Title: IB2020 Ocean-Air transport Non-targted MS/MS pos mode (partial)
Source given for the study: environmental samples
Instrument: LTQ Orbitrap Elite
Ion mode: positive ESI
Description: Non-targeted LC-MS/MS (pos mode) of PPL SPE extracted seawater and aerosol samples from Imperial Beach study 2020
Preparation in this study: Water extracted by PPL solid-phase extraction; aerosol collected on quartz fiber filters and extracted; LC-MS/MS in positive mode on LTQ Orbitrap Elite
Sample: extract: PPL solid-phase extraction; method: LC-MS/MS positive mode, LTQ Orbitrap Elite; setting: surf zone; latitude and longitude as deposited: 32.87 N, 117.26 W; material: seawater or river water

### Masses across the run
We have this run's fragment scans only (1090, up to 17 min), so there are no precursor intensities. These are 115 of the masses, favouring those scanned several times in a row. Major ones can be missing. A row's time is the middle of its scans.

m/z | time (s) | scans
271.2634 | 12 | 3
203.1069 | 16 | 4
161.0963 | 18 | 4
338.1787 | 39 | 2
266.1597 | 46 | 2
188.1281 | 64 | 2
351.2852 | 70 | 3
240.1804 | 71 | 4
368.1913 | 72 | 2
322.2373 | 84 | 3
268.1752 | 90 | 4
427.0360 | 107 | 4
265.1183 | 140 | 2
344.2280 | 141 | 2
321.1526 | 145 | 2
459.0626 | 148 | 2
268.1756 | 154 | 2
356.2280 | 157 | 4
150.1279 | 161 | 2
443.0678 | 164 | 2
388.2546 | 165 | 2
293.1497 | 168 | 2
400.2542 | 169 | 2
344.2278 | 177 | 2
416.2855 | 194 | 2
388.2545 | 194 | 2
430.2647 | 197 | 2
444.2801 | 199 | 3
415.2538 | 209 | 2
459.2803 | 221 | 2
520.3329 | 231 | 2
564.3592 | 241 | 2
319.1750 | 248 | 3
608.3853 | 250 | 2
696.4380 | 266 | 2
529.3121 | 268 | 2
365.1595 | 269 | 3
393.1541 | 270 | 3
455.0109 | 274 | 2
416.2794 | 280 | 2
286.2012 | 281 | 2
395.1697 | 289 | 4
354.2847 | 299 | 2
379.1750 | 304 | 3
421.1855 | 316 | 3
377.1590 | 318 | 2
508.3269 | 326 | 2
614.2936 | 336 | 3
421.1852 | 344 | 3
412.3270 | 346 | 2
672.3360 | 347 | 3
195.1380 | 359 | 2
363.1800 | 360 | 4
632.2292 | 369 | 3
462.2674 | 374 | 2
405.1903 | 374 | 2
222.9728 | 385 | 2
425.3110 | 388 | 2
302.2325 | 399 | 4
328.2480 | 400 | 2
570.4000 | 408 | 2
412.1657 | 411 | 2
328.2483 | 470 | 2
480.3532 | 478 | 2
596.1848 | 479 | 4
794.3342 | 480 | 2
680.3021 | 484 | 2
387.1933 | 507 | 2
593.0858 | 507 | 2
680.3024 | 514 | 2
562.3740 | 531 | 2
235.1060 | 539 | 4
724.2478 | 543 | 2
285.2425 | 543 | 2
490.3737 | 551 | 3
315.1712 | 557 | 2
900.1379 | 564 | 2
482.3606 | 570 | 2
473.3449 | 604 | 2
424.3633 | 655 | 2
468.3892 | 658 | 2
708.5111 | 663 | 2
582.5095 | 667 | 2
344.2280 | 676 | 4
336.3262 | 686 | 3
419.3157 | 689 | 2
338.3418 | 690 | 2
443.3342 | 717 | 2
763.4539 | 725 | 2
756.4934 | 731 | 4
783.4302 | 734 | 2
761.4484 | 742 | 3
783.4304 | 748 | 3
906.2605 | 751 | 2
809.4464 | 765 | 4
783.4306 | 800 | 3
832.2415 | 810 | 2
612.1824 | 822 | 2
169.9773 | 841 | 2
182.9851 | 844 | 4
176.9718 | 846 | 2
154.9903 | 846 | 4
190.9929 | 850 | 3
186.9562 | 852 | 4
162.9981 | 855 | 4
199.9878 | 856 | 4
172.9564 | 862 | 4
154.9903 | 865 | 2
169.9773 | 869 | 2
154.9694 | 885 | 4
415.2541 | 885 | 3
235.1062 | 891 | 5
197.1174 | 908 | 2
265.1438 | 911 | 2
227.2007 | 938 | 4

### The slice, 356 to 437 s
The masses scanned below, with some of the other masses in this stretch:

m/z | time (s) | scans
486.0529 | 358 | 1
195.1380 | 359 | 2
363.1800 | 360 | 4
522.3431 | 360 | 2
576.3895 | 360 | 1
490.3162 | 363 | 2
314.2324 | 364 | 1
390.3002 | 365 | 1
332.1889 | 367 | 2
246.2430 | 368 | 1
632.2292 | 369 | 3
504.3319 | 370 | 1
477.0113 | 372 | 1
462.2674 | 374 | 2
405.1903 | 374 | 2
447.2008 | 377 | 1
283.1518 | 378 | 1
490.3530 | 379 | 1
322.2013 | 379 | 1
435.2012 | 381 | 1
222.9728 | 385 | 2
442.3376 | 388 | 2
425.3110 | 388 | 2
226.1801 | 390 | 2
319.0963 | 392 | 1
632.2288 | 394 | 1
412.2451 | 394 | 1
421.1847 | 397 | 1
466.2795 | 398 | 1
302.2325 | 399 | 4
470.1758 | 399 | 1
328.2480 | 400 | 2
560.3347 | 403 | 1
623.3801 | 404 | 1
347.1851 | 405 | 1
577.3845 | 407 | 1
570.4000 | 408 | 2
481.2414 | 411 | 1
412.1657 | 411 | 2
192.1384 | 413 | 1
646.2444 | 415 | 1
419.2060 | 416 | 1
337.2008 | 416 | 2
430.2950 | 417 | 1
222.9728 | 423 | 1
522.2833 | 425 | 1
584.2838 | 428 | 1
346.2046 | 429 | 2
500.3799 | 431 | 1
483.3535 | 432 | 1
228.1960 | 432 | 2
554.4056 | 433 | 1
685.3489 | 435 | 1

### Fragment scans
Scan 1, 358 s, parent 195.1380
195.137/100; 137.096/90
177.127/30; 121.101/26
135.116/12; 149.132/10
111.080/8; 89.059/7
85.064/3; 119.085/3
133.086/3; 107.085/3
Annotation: Ion formula C12H19O2+; adduct and structure open. Estimated probability 1.00.
Fragment ions: 111.080: C7H11O+ (loss of C5H8O); 121.101: C9H13+ (loss of C3H6O2); 135.116: C10H15+ (loss of C2H4O2); 137.096: C9H13O+ (loss of C3H6O); 149.132: C11H17+ (loss of CH2O2); 177.127: C12H17O+ (loss of H2O); 195.137: C12H19O2+ precursor

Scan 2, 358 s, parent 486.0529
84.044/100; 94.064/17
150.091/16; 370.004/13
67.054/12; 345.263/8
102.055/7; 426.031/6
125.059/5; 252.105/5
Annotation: Candidate ion formulas, none certain: C13H21NNaO15S+, score 0.69. Top candidate: [M+Na]+ of C13H21NO15S. Under C13H21NNaO15S+: fragments: 370.004 C8H13NNaO12S+, 150.091 C9H12NO+, 125.059 C7H9O2+, 102.055 C4H8NO2+, 94.064 C6H8N+, 84.044 C4H6NO+, 67.054 C5H7+. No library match.

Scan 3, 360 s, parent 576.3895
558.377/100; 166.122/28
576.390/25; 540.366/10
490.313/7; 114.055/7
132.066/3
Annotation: Best ion formula, uncertain: C33H54NO7+. Estimated probability 0.76.
Fragment ions: 114.055: C5H8NO2+; 166.122: C10H16NO+; 490.313: C28H44NO6+ (loss of C5H10O); 540.366: C33H50NO5+ (loss of 2 H2O); 558.377: C33H52NO6+ (loss of H2O); 576.390: C33H54NO7+ precursor

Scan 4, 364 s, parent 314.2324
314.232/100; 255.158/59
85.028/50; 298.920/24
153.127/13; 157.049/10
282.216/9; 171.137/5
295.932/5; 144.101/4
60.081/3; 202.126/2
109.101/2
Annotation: Fragments are those of a acylcarnitine. Mass fits CAR 10:1, C17H31NO4, as [M+H]+.
Fragment ions: 60.081: C3H10N+; 85.028: C4H5O2+; 144.101: C7H14NO2+; 153.127: C10H17O+; 157.049: C7H9O4+; 171.137: C10H19O2+; 255.158: C14H23O4+ (loss of C3H9N); 314.232: C17H32NO4+ precursor

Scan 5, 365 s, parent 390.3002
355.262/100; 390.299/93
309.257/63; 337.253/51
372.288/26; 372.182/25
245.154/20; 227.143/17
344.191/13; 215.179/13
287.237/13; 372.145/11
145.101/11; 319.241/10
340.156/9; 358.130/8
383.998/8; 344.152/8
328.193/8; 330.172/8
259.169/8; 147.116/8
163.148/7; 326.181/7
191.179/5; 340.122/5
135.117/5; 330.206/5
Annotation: Likely formula C24H39NO3 ([M+H]+, ion C24H40NO3+). Estimated probability 0.78. Class: Steroids and steroid derivatives.
Fragment ions: 135.117: C10H15+; 145.101: C11H13+; 147.116: C11H15+; 163.148: C12H19+; 191.179: C14H23+; 215.179: C16H23+; 259.169: C17H23O2+; 287.237: C20H31O+; 309.257: C23H33+; 319.241: C24H31+; 355.262: C24H35O2+ (loss of H2O + NH3); 372.288: C24H38NO2+ (loss of H2O); 390.299: C24H40NO3+ precursor

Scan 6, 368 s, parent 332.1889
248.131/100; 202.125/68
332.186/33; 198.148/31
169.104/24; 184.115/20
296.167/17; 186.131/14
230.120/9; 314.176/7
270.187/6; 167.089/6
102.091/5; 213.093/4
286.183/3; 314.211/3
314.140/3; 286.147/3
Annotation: Likely formula C16H29NO4S ([M+H]+, ion C16H30NO4S+). Estimated probability 0.91.
Fragment ions: 102.091: C5H12NO+; 167.089: C10H15S+; 169.104: C10H17S+; 184.115: C10H18NS+; 186.131: C10H20NS+; 198.148: C11H20NO2+; 202.125: C10H20NOS+; 213.093: C11H17O2S+; 230.120: C11H20NO2S+; 248.131: C11H22NO3S+ (loss of C5H8O); 270.187: C15H28NOS+ (loss of CH2O3); 296.167: C16H26NO2S+ (loss of 2 H2O); 314.176: C16H28NO3S+ (loss of H2O); 332.186: C16H30NO4S+ precursor

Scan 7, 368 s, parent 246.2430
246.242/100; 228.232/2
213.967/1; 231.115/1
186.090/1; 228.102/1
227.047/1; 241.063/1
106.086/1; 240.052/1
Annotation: Likely formula C14H31NO2 ([M+H]+, ion C14H32NO2+).

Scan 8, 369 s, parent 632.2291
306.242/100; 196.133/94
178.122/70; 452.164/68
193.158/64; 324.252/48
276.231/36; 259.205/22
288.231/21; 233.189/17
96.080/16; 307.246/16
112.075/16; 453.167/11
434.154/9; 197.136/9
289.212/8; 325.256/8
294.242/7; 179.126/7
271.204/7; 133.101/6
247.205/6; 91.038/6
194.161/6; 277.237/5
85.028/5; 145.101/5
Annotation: Neutral losses: C6H12O6 to 452.164. By mass alone: 133.101 C10H13+, 112.075 C6H10NO+, 96.080 C6H10N+, 91.038 C3H7O3+, 85.028 C4H5O2+. No confident formula. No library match.

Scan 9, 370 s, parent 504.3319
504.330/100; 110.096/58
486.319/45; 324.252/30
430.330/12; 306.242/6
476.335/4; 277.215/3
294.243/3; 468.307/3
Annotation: Ion formula C29H46NO6+; adduct and structure open. Estimated probability 0.99.
Fragment ions: 110.096: C7H12N+; 277.215: C18H29O2+; 306.242: C19H32NO2+; 324.252: C19H34NO3+; 430.330: C27H44NO3+ (loss of C2H2O3); 476.335: C28H46NO5+ (loss of CO); 486.319: C29H44NO5+ (loss of H2O); 504.330: C29H46NO6+ precursor

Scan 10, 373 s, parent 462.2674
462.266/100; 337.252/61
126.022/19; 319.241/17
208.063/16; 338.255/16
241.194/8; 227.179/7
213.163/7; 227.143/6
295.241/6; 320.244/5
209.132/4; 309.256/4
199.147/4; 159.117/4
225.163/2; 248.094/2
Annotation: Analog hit: Taurodeoxycholic acid | CC(CCC(=O)NCCS(=O)(=O)O)C1CCC2C3CCC4CC(O)CCC4(C)C3CC(O)C12C | [M+H-2H2O]+ | delta -2.0157 | -H2. That gives C26H40NO4S+. The link is tentative.
Fragment ions: 126.022: C2H8NO3S+; 159.117: C12H15+; 199.147: C15H19+; 208.063: C7H14NO4S+; 209.132: C16H17+; 213.163: C16H21+; 225.163: C17H21+; 227.143: C16H19O+; 227.179: C17H23+; 241.194: C18H25+; 248.094: C10H18NO4S+; 319.241: C24H31+; 337.252: C24H33O+; 462.266: C26H40NO4S+ precursor

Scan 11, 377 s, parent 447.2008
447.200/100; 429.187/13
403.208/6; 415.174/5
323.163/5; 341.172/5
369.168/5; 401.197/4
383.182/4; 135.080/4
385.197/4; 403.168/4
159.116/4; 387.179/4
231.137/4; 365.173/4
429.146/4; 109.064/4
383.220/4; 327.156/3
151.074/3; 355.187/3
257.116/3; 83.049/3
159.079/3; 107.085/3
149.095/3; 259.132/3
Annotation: Best ion formula, uncertain: C24H31O8+. Estimated probability 0.83.
Fragment ions: 83.049: C5H7O+; 107.085: C8H11+; 109.064: C7H9O+; 135.080: C9H11O+; 149.095: C10H13O+; 151.074: C9H11O2+; 159.079: C11H11O+; 159.116: C12H15+; 231.137: C15H19O2+; 257.116: C16H17O3+; 259.132: C16H19O3+; 323.163: C21H23O3+; 341.172: C21H25O4+; 365.173: C23H25O4+; 369.168: C22H25O5+ (loss of C2H6O3); 387.179: C22H27O6+ (loss of C2H4O2); 415.174: C23H27O7+ (loss of CH4O); 447.200: C24H31O8+ precursor

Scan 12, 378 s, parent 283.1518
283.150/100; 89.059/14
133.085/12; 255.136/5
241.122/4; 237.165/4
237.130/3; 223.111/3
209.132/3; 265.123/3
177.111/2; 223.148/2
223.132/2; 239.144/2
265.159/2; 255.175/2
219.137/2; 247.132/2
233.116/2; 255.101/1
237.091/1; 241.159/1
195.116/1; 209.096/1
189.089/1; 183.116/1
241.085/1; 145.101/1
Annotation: Best ion formula, uncertain: C13H24NaO5+. The call may need more than this one scan.

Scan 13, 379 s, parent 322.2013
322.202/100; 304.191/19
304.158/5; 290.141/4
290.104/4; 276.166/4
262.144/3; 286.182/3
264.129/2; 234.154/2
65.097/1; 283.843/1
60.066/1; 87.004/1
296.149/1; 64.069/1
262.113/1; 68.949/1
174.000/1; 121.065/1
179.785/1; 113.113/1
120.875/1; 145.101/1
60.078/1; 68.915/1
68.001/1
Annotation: Ion formula C18H28NO4+; adduct and structure open.

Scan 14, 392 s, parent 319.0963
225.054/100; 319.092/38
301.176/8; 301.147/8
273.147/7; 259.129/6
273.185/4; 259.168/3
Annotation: Tentatively Phenolphthalein, O=C1OC(c2ccc(O)cc2)(c2ccc(O)cc2)c2ccccc21 or a related isomer (C20H14O4, [M+H]+). Estimated probability 0.60.
Ranked candidates for C20H14O4 [M+H]+: Phenolphthalein, O=C1OC(c2ccc(O)cc2)(c2ccc(O)cc2)c2ccccc21: 0.16; Diphenyl isophthalate, O=C(Oc1ccccc1)c1cccc(C(=O)Oc2ccccc2)c1: 0.04; 3,3-bis(3-hydroxyphenyl)-2-benzofuran-1-one, O=C1OC(c2cccc(O)c2)(c2cccc(O)c2)c2ccccc21: 0.03; not listed: 0.77
Fragment ions: 225.054: C14H9O3+ (loss of C6H6O); 319.092: C20H15O4+ precursor

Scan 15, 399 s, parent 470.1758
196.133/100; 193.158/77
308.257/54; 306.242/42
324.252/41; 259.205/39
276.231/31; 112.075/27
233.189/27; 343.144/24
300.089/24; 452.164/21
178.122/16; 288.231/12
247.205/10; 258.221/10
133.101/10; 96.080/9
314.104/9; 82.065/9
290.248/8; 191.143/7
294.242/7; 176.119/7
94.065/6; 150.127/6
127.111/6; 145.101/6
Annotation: Neutral losses: H2O to 452.164. By mass alone: 150.127 C10H16N+, 145.101 C11H13+, 133.101 C10H13+, 127.111 C8H15O+, 112.075 C6H10NO+, 96.080 C6H10N+, 94.065 C6H8N+, 82.065 C5H8N+. No confident formula. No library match.

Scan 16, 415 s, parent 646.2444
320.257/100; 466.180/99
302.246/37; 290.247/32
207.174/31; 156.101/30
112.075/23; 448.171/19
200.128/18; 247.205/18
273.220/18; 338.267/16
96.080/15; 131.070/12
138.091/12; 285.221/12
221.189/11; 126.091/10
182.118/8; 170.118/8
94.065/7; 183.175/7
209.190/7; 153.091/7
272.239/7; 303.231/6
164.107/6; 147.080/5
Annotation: Neutral losses: C6H12O6 to 466.180. By mass alone: 164.107 C10H14NO+, 156.101 C8H14NO2+, 138.091 C8H12NO+, 131.070 C6H11O3+, 126.091 C7H12NO+, 112.075 C6H10NO+, 96.080 C6H10N+, 94.065 C6H8N+. Candidate ion formulas, none certain: C27H40N3O15+, score 0.08. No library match.

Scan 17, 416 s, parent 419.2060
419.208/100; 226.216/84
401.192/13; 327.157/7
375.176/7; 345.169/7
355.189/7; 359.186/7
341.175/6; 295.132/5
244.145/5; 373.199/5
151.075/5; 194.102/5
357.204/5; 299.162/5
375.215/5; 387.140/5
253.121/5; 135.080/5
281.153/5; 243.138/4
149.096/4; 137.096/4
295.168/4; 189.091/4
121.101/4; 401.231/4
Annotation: By mass alone: 151.075 C9H11O2+, 135.080 C9H11O+. No confident formula. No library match.

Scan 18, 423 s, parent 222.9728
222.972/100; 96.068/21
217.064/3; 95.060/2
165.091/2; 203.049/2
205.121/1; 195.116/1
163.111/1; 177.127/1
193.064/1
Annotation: No confident formula. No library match.

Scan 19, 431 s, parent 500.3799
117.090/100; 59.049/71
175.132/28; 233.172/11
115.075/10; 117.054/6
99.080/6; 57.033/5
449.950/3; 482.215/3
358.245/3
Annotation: [M+NH4]+ of C24H50O9, probably PPG (8), CC(O)COC(C)COC(C)COC(C)COC(C)COC(C)COC(C)COC(C)CO. Estimated probability 0.71. Class: Organooxygen compounds.
Ranked candidates for C24H50O9 [M+NH4]+: PPG (8), CC(O)COC(C)COC(C)COC(C)COC(C)COC(C)COC(C)COC(C)CO: 0.71; CC(O)COC(C)COC(C)COC(C)COCC(C)OCC(C)OCC(C)OCC(C)O: 0.06; not listed: 0.23
Fragment ions: 57.033: C3H5O+; 59.049: C3H7O+; 99.080: C6H11O+; 115.075: C6H11O2+; 117.054: C5H9O3+; 117.090: C6H13O2+; 175.132: C9H19O3+

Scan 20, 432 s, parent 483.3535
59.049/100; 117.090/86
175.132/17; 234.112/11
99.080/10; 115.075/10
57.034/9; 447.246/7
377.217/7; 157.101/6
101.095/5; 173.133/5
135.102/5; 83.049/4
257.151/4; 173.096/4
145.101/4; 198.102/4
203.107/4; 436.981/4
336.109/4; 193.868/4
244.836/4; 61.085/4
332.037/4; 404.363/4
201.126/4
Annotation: Appears at about the same time as scan 19, and the two masses fit one molecule, C24H50O9, as [M+NH4]+ there and [M+H]+ here. [M+H]+ of C24H50O9. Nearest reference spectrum PPG (8), CC(COC(C)COC(C)COC(C)COC(C)CO)OCC(C)OCC(C)OCC(C)O; the fit is partial, so an isomer is as likely.
Fragment ions: 57.034: C3H5O+; 59.049: C3H7O+; 99.080: C6H11O+; 101.095: C6H13O+; 115.075: C6H11O2+; 117.090: C6H13O2+; 175.132: C9H19O3+

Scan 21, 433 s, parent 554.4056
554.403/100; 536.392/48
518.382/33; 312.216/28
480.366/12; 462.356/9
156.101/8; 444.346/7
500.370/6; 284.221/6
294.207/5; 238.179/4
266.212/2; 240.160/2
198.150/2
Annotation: Likely formula C31H55NO7 ([M+H]+, ion C31H56NO7+). Estimated probability 0.72.
Fragment ions: 156.101: C8H14NO2+; 238.179: C14H24NO2+; 284.221: C16H30NO3+; 312.216: C17H30NO4+; 444.346: C28H46NO3+; 462.356: C28H48NO4+ (loss of C3H8O3); 480.366: C28H50NO5+ (loss of C3H6O2); 500.370: C31H50NO4+ (loss of 3 H2O); 518.382: C31H52NO5+ (loss of 2 H2O); 536.392: C31H54NO6+ (loss of H2O); 554.403: C31H56NO7+ precursor

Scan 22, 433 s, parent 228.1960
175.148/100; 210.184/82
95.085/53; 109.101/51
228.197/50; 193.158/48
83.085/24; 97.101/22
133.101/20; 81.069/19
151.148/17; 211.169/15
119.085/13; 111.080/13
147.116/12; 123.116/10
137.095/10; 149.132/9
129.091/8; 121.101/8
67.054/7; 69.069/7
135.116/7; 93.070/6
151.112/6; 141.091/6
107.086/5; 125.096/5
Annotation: Ion formula C13H26NO2+; adduct and structure open. Estimated probability 1.00. Class: Fatty Acyls.
Fragment ions: 67.054: C5H7+; 69.069: C5H9+; 81.069: C6H9+; 83.085: C6H11+; 93.070: C7H9+; 95.085: C7H11+; 97.101: C7H13+; 107.086: C8H11+; 109.101: C8H13+; 111.080: C7H11O+; 119.085: C9H11+; 121.101: C9H13+; 123.116: C9H15+; 125.096: C8H13O+; 129.091: C7H13O2+ (loss of C6H13N); 133.101: C10H13+; 135.116: C10H15+; 141.091: C8H13O2+ (loss of C5H13N); 147.116: C11H15+; 149.132: C11H17+; 151.148: C11H19+ (loss of C2H7NO2); 175.148: C13H19+ (loss of 2 H2O + NH3); 193.158: C13H21O+ (loss of H2O + NH3); 210.184: C13H24NO+ (loss of H2O); 211.169: C13H23O2+ (loss of NH3); 228.197: C13H26NO2+ precursor

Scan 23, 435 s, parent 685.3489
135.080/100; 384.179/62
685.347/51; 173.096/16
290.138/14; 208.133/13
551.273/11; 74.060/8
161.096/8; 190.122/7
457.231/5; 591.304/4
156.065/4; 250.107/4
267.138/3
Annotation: Likely formula C40H48N2O8 ([M+H]+, ion C40H49N2O8+). Estimated probability 0.89.
Ranked candidates for C40H48N2O8 [M+H]+: CC(C)(c1ccc(O)cc1)c1ccc(OCC(O)CNC(=O)CCC(=O)NCC(O)COc2ccc(C(C)(C)c3ccc(O)cc3)cc2)cc1 (in silico): 0.22; not listed: 0.78
Fragment ions: 74.060: C3H8NO+; 135.080: C9H11O+; 156.065: C7H10NO3+; 161.096: C11H13O+; 173.096: C12H13O+; 190.122: C12H16NO+; 208.133: C12H18NO2+; 290.138: C16H20NO4+; 384.179: C22H26NO5+; 457.231: C25H33N2O6+; 551.273: C31H39N2O7+; 591.304: C34H43N2O7+ (loss of C6H6O); 685.347: C40H49N2O8+ precursor

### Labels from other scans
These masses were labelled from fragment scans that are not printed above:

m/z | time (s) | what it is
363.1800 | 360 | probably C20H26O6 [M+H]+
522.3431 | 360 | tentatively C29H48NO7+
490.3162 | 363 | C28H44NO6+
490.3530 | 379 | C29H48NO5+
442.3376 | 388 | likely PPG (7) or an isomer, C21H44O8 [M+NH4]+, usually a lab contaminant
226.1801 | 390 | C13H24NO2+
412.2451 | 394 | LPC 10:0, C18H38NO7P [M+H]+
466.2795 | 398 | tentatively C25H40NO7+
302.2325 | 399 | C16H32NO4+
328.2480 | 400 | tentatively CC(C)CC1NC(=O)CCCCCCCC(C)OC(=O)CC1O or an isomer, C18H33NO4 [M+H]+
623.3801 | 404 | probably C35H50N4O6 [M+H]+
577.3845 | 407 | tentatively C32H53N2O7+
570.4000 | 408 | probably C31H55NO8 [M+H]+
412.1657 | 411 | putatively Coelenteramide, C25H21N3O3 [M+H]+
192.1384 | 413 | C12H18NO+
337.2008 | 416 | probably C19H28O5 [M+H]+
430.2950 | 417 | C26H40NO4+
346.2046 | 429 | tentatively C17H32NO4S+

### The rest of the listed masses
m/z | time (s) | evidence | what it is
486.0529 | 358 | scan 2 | no label
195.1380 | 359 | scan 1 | C12H19O2+
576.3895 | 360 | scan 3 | tentatively C33H54NO7+
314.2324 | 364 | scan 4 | CAR 10:1, C17H31NO4 [M+H]+
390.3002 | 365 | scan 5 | probably C24H39NO3 [M+H]+
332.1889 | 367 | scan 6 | probably C16H29NO4S [M+H]+
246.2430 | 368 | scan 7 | probably C14H31NO2 [M+H]+
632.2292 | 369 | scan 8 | no label
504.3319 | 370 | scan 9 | C29H46NO6+
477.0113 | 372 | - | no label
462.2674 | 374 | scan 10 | C26H40NO4S+
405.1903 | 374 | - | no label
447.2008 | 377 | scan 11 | tentatively C24H31O8+
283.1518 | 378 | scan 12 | tentatively C13H24NaO5+
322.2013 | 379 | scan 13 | probably C18H28NO4+
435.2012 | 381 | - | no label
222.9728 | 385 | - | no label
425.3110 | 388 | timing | probably [M+H]+ of the molecule that gives 442.3376 (likely PPG (7) or an isomer), usually a lab contaminant
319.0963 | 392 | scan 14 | tentatively Phenolphthalein or an isomer, C20H14O4 [M+H]+, usually a lab contaminant
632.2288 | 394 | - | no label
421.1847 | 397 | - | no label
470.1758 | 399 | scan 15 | no label
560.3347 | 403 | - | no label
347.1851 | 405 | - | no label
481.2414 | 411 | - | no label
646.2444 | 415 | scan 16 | no label
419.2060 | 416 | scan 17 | no label
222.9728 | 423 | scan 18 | no label
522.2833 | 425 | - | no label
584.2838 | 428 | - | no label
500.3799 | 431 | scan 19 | likely PPG (8), C24H50O9 [M+NH4]+, usually a lab contaminant
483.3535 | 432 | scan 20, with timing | probably [M+H]+ of the molecule that gives 500.3799 (likely PPG (8)), usually a lab contaminant
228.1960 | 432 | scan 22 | C13H26NO2+
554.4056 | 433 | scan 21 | probably C31H55NO7 [M+H]+
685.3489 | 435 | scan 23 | probably C40H48N2O8 [M+H]+

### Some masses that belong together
- At 388 s, 2 masses probably come from one molecule, likely PPG (7) or an isomer (C21H44O8), usually a lab contaminant: 442.3376 [M+NH4]+ and 425.3110 [M+H]+.
- At 431 s, 2 masses probably come from one molecule, likely PPG (8) (C24H50O9), usually a lab contaminant: 500.3799 [M+NH4]+ and 483.3535 [M+H]+.